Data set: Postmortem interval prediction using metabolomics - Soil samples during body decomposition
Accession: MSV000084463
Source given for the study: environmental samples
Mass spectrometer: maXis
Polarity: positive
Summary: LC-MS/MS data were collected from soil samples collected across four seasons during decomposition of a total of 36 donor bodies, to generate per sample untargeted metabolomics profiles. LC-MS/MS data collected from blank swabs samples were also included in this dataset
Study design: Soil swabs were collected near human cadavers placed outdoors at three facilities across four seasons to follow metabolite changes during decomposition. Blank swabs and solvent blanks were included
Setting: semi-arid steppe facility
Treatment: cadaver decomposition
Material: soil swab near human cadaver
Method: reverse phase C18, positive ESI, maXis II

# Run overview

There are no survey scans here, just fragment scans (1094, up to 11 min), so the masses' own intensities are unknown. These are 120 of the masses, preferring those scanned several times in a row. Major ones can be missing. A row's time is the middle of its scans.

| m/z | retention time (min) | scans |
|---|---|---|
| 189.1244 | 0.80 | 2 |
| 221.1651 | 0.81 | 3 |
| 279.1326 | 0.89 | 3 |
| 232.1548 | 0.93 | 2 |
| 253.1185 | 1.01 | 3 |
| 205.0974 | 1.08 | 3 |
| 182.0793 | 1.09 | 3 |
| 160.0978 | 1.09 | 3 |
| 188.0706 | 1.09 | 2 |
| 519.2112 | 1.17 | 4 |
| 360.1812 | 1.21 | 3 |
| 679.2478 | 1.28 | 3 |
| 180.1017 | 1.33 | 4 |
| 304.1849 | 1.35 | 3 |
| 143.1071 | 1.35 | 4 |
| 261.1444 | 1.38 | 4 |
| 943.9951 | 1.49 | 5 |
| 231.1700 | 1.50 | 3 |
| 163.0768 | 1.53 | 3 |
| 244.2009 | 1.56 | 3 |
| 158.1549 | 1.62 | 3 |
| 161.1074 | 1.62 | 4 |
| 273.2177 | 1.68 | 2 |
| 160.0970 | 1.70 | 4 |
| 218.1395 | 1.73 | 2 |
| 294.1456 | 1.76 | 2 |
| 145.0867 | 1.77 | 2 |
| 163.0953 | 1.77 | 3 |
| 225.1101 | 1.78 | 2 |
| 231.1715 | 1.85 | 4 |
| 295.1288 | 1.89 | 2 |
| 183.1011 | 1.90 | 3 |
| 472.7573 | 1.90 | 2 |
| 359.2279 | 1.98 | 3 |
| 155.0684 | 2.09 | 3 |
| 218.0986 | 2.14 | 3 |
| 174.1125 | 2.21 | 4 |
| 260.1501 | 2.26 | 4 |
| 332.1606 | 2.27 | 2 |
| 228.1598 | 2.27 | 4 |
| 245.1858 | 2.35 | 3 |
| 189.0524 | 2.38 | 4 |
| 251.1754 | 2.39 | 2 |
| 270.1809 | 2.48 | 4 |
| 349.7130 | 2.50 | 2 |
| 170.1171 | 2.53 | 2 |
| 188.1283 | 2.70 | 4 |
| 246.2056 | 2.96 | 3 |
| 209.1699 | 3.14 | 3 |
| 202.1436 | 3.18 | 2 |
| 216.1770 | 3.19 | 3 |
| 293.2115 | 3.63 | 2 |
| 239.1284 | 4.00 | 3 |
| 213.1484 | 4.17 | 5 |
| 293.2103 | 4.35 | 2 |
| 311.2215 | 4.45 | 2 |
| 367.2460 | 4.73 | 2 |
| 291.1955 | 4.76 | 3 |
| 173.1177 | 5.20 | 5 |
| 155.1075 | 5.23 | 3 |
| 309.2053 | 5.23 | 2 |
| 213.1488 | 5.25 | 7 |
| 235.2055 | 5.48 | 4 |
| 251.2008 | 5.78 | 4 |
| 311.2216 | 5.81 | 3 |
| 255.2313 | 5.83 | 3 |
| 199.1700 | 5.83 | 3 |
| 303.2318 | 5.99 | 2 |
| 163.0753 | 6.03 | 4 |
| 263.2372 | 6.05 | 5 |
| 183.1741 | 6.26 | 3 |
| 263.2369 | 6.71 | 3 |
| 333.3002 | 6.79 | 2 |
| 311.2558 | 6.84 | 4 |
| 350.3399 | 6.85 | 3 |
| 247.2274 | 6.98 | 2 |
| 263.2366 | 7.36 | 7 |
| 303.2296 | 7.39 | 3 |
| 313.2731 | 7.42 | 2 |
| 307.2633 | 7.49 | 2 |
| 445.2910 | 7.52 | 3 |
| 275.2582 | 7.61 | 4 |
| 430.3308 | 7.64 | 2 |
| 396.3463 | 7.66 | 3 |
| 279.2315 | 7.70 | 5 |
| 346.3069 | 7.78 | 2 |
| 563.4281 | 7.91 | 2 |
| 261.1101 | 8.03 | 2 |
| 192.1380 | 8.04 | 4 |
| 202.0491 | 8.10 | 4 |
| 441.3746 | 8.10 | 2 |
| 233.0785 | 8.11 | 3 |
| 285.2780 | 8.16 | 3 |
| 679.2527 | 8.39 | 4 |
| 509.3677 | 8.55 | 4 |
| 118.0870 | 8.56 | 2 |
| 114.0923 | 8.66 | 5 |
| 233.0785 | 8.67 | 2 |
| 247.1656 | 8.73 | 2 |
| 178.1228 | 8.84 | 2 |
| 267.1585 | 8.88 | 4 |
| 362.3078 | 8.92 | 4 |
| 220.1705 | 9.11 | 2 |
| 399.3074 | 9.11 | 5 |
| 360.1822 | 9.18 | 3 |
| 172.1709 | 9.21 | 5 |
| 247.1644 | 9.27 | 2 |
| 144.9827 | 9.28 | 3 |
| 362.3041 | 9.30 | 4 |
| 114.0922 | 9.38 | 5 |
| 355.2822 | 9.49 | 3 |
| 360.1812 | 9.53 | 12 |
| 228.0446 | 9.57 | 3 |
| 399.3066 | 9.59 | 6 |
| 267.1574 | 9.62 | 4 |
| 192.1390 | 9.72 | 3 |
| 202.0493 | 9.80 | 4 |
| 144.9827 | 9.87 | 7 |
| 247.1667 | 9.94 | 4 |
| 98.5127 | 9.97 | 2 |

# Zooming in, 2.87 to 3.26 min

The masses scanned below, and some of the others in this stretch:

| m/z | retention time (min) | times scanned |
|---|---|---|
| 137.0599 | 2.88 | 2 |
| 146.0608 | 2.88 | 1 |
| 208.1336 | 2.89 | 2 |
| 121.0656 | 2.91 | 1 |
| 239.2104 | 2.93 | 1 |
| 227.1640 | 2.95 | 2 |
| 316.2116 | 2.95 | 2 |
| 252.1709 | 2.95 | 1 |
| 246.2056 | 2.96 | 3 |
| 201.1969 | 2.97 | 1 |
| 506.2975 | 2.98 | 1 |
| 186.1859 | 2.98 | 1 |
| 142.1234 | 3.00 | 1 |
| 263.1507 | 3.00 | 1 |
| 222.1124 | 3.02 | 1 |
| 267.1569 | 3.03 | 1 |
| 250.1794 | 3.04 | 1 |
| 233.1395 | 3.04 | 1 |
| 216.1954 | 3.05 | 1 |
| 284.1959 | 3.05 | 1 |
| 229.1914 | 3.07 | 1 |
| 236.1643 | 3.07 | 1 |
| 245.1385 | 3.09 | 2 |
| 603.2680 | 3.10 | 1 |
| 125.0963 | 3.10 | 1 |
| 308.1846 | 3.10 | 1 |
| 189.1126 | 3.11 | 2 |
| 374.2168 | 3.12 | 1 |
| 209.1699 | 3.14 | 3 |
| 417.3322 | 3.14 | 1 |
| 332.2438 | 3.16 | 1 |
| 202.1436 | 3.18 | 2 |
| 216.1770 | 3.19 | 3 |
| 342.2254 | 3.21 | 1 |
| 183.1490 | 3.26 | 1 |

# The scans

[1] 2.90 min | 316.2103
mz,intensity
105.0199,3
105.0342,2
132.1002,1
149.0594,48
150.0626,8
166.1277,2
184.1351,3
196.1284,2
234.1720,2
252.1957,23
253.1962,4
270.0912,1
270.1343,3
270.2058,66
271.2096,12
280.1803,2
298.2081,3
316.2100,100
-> Best ion formula, uncertain: C16H30NO5+. (p = 0.71).
Peaks: 105.0199 C3H5O4+; 149.0594 C9H9O2+; 184.1351 C10H18NO2+; 252.1957 C15H26NO2+ loss of CH2O2 + H2O; 270.2058 C15H28NO3+ loss of CH2O2; 316.2100 C16H30NO5+ precursor

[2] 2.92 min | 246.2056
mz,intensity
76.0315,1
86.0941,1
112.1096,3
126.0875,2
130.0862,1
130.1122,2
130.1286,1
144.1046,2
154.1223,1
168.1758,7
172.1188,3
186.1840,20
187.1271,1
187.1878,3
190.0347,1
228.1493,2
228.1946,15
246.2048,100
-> C13H28NO3+; most likely C13H27NO3 as [M+H]+. No structure assigned. (p = 0.81).
Peaks: 130.0862 C6H12NO2+; 168.1758 C11H22N+ loss of C2H6O3; 186.1840 C11H24NO+ loss of C2H4O2; 228.1946 C13H26NO2+ loss of H2O; 246.2048 C13H28NO3+ precursor

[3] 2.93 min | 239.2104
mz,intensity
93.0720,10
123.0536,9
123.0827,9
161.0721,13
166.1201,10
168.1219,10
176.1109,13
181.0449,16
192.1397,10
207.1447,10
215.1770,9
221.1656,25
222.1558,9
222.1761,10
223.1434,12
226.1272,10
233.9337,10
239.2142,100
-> No annotation.

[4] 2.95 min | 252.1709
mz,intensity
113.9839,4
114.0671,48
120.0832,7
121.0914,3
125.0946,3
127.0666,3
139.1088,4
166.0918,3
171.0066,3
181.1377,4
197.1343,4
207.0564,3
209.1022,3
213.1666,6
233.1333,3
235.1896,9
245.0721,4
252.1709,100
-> Formula candidates: C13H22N3O2+, score 0.12.

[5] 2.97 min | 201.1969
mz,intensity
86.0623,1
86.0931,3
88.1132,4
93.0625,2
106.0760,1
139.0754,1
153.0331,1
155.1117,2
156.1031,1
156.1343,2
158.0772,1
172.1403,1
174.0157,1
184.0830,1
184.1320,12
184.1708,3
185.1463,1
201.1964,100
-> Neutral losses: NH3 to 184.1708. Fragments with one fitting formula: 88.1132 C5H14N+.

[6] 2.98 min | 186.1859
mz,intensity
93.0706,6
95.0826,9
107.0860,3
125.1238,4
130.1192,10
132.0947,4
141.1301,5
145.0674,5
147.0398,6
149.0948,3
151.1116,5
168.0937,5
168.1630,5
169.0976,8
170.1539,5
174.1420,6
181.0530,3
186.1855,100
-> The ion is C11H24NO+. May be an in-source fragment.

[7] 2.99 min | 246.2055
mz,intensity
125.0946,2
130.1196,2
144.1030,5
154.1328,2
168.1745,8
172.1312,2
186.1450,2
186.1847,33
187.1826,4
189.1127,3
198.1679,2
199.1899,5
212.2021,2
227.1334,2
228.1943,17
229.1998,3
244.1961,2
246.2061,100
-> C13H28NO3+; most likely C13H27NO3 as [M+H]+. No structure assigned. (p = 0.84).
Peaks: 125.0946 C8H13O+; 144.1030 C7H14NO2+; 168.1745 C11H22N+ loss of C2H6O3; 172.1312 C9H18NO2+ loss of C4H10O; 186.1847 C11H24NO+ loss of C2H4O2; 228.1943 C13H26NO2+ loss of H2O; 246.2061 C13H28NO3+ precursor

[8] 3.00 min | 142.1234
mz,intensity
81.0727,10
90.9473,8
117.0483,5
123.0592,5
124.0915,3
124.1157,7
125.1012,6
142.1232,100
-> Best ion formula, uncertain: C8H16NO+.

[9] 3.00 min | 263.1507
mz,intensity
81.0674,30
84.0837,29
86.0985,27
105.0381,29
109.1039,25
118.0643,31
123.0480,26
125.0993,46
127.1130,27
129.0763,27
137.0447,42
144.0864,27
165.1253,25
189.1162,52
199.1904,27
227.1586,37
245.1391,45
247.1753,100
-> Neutral losses: H2O to 245.1391.

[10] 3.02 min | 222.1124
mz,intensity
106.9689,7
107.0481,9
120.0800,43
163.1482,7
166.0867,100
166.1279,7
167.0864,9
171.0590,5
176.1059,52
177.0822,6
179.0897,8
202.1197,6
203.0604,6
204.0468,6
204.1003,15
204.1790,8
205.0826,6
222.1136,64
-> C12H16NO3+; most likely C12H15NO3 as [M+H]+. No structure assigned. (p = 0.97).
Structure candidates for C12H15NO3 [M+H]+, most likely first: 3-phenyl-2-(propanoylamino)propanoic acid, CCC(=O)NC(Cc1ccccc1)C(=O)O, p=0.21; other, p=0.79
Peaks: 107.0481 C7H7O+; 120.0800 C8H10N+; 166.0867 C9H12NO2+ loss of C3H4O; 176.1059 C11H14NO+ loss of CH2O2; 204.1003 C12H14NO2+ loss of H2O; 222.1136 C12H16NO3+ precursor

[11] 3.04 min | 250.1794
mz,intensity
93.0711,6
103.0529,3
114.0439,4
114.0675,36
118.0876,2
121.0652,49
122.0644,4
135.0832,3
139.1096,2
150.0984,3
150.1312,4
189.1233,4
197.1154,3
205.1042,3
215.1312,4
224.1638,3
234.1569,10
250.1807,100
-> The ion is C15H24NO2+. (p = 0.93).
Peaks: 93.0711 C7H9+; 103.0529 C8H7+; 118.0876 C5H12NO2+; 121.0652 C8H9O+; 224.1638 C13H22NO2+ loss of C2H2; 250.1807 C15H24NO2+ precursor

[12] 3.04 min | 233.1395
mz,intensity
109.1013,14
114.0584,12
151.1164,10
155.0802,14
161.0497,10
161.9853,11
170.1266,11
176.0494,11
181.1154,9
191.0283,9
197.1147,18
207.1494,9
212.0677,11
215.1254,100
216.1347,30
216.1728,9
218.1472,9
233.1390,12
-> C11H21O5+; most likely C11H20O5 as [M+H]+. No structure assigned. A better scan would help confirm this. (p = 0.92).
Structure candidates for C11H20O5 [M+H]+, most likely first: 3-hydroxyundecanedioic acid, O=C(O)CCCCCCCC(O)CC(=O)O, p=0.17; other, p=0.83
Peaks: 109.1013 C8H13+; 215.1254 C11H19O4+ loss of H2O; 233.1390 C11H21O5+ precursor

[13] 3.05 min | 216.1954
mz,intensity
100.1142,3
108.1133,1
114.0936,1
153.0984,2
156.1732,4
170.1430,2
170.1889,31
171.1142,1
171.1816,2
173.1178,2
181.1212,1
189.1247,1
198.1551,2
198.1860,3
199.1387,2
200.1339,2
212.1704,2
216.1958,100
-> C12H26NO2+; most likely C12H25NO2 as [M+H]+. No structure assigned. (p = 0.91). Likely class: Carboxylic acids and derivatives.
Peaks: 156.1732 C10H22N+ loss of C2H4O2; 170.1889 C11H24N+ loss of CH2O2; 198.1860 C12H24NO+ loss of H2O; 216.1958 C12H26NO2+ precursor

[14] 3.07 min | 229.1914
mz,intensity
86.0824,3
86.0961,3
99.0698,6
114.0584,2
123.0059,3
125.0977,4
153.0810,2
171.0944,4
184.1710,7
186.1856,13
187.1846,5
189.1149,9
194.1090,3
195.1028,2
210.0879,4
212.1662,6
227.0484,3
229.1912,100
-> Neutral losses: NH3 to 212.1662, HNCO to 186.1856, CH3NO to 184.1710. Fragments with one fitting formula: 125.0977 C8H13O+, 86.0961 C5H12N+. Often a marker: 86.0961 (leucine or isoleucine immonium); isomers are possible.

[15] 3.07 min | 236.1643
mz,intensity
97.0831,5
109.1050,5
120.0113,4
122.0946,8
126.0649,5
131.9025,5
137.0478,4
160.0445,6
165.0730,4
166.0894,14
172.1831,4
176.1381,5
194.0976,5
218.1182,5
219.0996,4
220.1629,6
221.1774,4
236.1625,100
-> Best ion formula, uncertain: C14H22NO2+.

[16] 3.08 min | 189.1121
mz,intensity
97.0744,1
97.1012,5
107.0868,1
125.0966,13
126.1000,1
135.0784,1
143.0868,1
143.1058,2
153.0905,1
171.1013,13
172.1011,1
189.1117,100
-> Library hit: Azelaic acid; C9H16O4; [M+H]+; O=C(O)CCCCCCCC(=O)O. Shorthand FA 9:1;O2. (Lipids and lipid-like molecules > Fatty Acyls).
Peaks: 97.1012 C7H13+ loss of C2H4O4; 107.0868 C8H11+; 125.0966 C8H13O+ loss of CH2O2 + H2O; 143.1058 C8H15O2+ loss of CH2O2; 153.0905 C9H13O2+ loss of 2 H2O; 171.1013 C9H15O3+ loss of H2O; 189.1117 C9H17O4+ precursor

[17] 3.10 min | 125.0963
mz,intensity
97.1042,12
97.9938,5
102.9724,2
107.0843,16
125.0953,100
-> The ion is C8H13O+. May be an in-source fragment.

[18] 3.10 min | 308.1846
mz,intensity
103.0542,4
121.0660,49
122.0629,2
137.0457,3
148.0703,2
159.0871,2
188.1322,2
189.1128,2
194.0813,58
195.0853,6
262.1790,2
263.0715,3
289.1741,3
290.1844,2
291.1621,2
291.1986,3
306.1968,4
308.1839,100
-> C17H26NO4+; most likely C17H25NO4 as [M+H]+. No structure assigned. (p = 0.94). Likely class: Carboxylic acids and derivatives.
Structure candidates for C17H25NO4 [M+H]+, most likely first: CCCCCC(=O)CC(NCCc1ccc(O)cc1)C(=O)O (in silico), p=0.17; other, p=0.83
Peaks: 103.0542 C8H7+; 121.0660 C8H9O+; 189.1128 C9H17O4+; 194.0813 C10H12NO3+; 308.1839 C17H26NO4+ precursor

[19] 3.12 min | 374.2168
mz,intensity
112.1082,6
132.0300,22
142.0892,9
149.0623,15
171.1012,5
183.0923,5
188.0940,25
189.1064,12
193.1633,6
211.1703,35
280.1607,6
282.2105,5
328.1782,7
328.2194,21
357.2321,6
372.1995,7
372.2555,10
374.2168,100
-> Neutral losses: C2H6O to 328.1782.

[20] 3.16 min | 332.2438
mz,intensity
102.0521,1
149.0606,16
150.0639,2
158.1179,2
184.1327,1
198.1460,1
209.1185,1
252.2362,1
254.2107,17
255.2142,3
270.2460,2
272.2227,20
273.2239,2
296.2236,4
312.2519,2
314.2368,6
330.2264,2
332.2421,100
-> C17H34NO5+; most likely C17H33NO5 as [M+H]+. No structure assigned. (p = 0.94).
Peaks: 149.0606 C9H9O2+; 158.1179 C8H16NO2+; 184.1327 C10H18NO2+; 254.2107 C15H28NO2+ loss of C2H6O3; 272.2227 C15H30NO3+ loss of C2H4O2; 296.2236 C17H30NO3+ loss of 2 H2O; 332.2421 C17H34NO5+ precursor

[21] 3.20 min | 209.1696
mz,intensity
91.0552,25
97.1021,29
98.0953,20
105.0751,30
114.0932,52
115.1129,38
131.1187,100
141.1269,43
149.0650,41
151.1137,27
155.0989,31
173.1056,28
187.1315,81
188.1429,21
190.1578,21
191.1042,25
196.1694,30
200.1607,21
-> Not annotated.

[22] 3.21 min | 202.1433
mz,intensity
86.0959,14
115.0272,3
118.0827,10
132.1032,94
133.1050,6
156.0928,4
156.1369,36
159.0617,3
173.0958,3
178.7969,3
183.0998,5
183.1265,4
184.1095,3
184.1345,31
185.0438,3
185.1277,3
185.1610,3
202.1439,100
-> C10H20NO3+; most likely C10H19NO3 as [M+H]+. No structure assigned. (p = 0.81). Likely class: Carboxylic acids and derivatives.
Structure candidates for C10H19NO3 [M+H]+, most likely first: 3-methyl-2-(2-methylpropanoylamino)pentanoic acid, CCC(C)C(NC(=O)C(C)C)C(=O)O, p=0.06; C4:0 N-Acyl Leucine, CCCC(=O)NC(CC(C)C)C(=O)O, p=0.04; other, p=0.90
Peaks: 86.0959 C5H12N+; 132.1032 C6H14NO2+ loss of C4H6O; 156.1369 C9H18NO+ loss of CH2O2; 184.1345 C10H18NO2+ loss of H2O; 202.1439 C10H20NO3+ precursor

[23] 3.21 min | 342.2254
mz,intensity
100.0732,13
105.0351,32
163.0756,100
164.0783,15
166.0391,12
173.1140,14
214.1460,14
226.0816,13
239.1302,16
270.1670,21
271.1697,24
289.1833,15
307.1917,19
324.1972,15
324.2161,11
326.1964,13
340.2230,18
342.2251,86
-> Best ion formula, uncertain: C18H32NO5+. (p = 0.57).
Peaks: 105.0351 C7H5O+; 163.0756 C10H11O2+; 214.1460 C11H20NO3+; 270.1670 C14H24NO4+ loss of C4H8O; 271.1697 C18H23O2+; 307.1917 C18H27O4+ loss of H2O + NH3; 324.2161 C18H30NO4+ loss of H2O; 326.1964 C17H28NO5+ loss of CH4; 342.2251 C18H32NO5+ precursor

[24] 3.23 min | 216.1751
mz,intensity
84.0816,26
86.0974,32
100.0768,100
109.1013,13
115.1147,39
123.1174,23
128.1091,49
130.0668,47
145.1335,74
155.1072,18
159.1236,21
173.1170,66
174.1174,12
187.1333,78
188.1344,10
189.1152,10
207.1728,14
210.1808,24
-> Fragments with one fitting formula: 123.1174 C9H15+, 86.0974 C5H12N+, 84.0816 C5H10N+. Often a marker: 86.0974 (leucine or isoleucine immonium), 84.0816 (lysine or pipecolate immonium); isomers are possible.

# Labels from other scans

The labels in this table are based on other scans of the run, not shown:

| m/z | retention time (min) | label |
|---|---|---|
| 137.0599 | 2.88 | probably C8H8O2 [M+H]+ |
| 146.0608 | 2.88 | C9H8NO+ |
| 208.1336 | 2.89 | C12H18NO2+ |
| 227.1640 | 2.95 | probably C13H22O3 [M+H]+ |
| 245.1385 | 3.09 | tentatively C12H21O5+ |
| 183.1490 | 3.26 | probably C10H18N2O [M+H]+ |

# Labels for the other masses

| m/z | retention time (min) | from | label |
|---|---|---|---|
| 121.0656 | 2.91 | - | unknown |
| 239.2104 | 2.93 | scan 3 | unknown |
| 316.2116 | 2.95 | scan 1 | tentatively C16H30NO5+ |
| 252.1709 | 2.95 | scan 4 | unknown |
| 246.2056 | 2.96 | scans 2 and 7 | probably C13H27NO3 [M+H]+ |
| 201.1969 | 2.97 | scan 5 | unknown |
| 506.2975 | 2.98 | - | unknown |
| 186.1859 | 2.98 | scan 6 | probably C11H24NO+ |
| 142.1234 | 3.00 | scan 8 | tentatively C8H16NO+ |
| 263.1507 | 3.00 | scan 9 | unknown |
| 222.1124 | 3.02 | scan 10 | probably C12H15NO3 [M+H]+ |
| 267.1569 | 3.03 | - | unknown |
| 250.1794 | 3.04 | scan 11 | C15H24NO2+ |
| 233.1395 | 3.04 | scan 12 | probably C11H20O5 [M+H]+ |
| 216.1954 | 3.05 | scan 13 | probably C12H25NO2 [M+H]+ |
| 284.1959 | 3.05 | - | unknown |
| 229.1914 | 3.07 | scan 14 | unknown |
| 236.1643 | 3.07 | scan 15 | tentatively C14H22NO2+ |
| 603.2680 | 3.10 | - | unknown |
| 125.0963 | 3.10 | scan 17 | probably C8H13O+ |
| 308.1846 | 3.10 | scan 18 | probably C17H25NO4 [M+H]+ |
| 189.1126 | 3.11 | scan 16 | putatively Azelaic acid, C9H16O4 [M+H]+ |
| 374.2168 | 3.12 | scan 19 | unknown |
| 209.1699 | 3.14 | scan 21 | unknown |
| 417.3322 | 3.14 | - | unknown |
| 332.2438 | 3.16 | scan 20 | probably C17H33NO5 [M+H]+ |
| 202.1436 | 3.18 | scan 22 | probably C10H19NO3 [M+H]+ |
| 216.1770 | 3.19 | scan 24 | unknown |
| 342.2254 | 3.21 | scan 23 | tentatively C18H32NO5+ |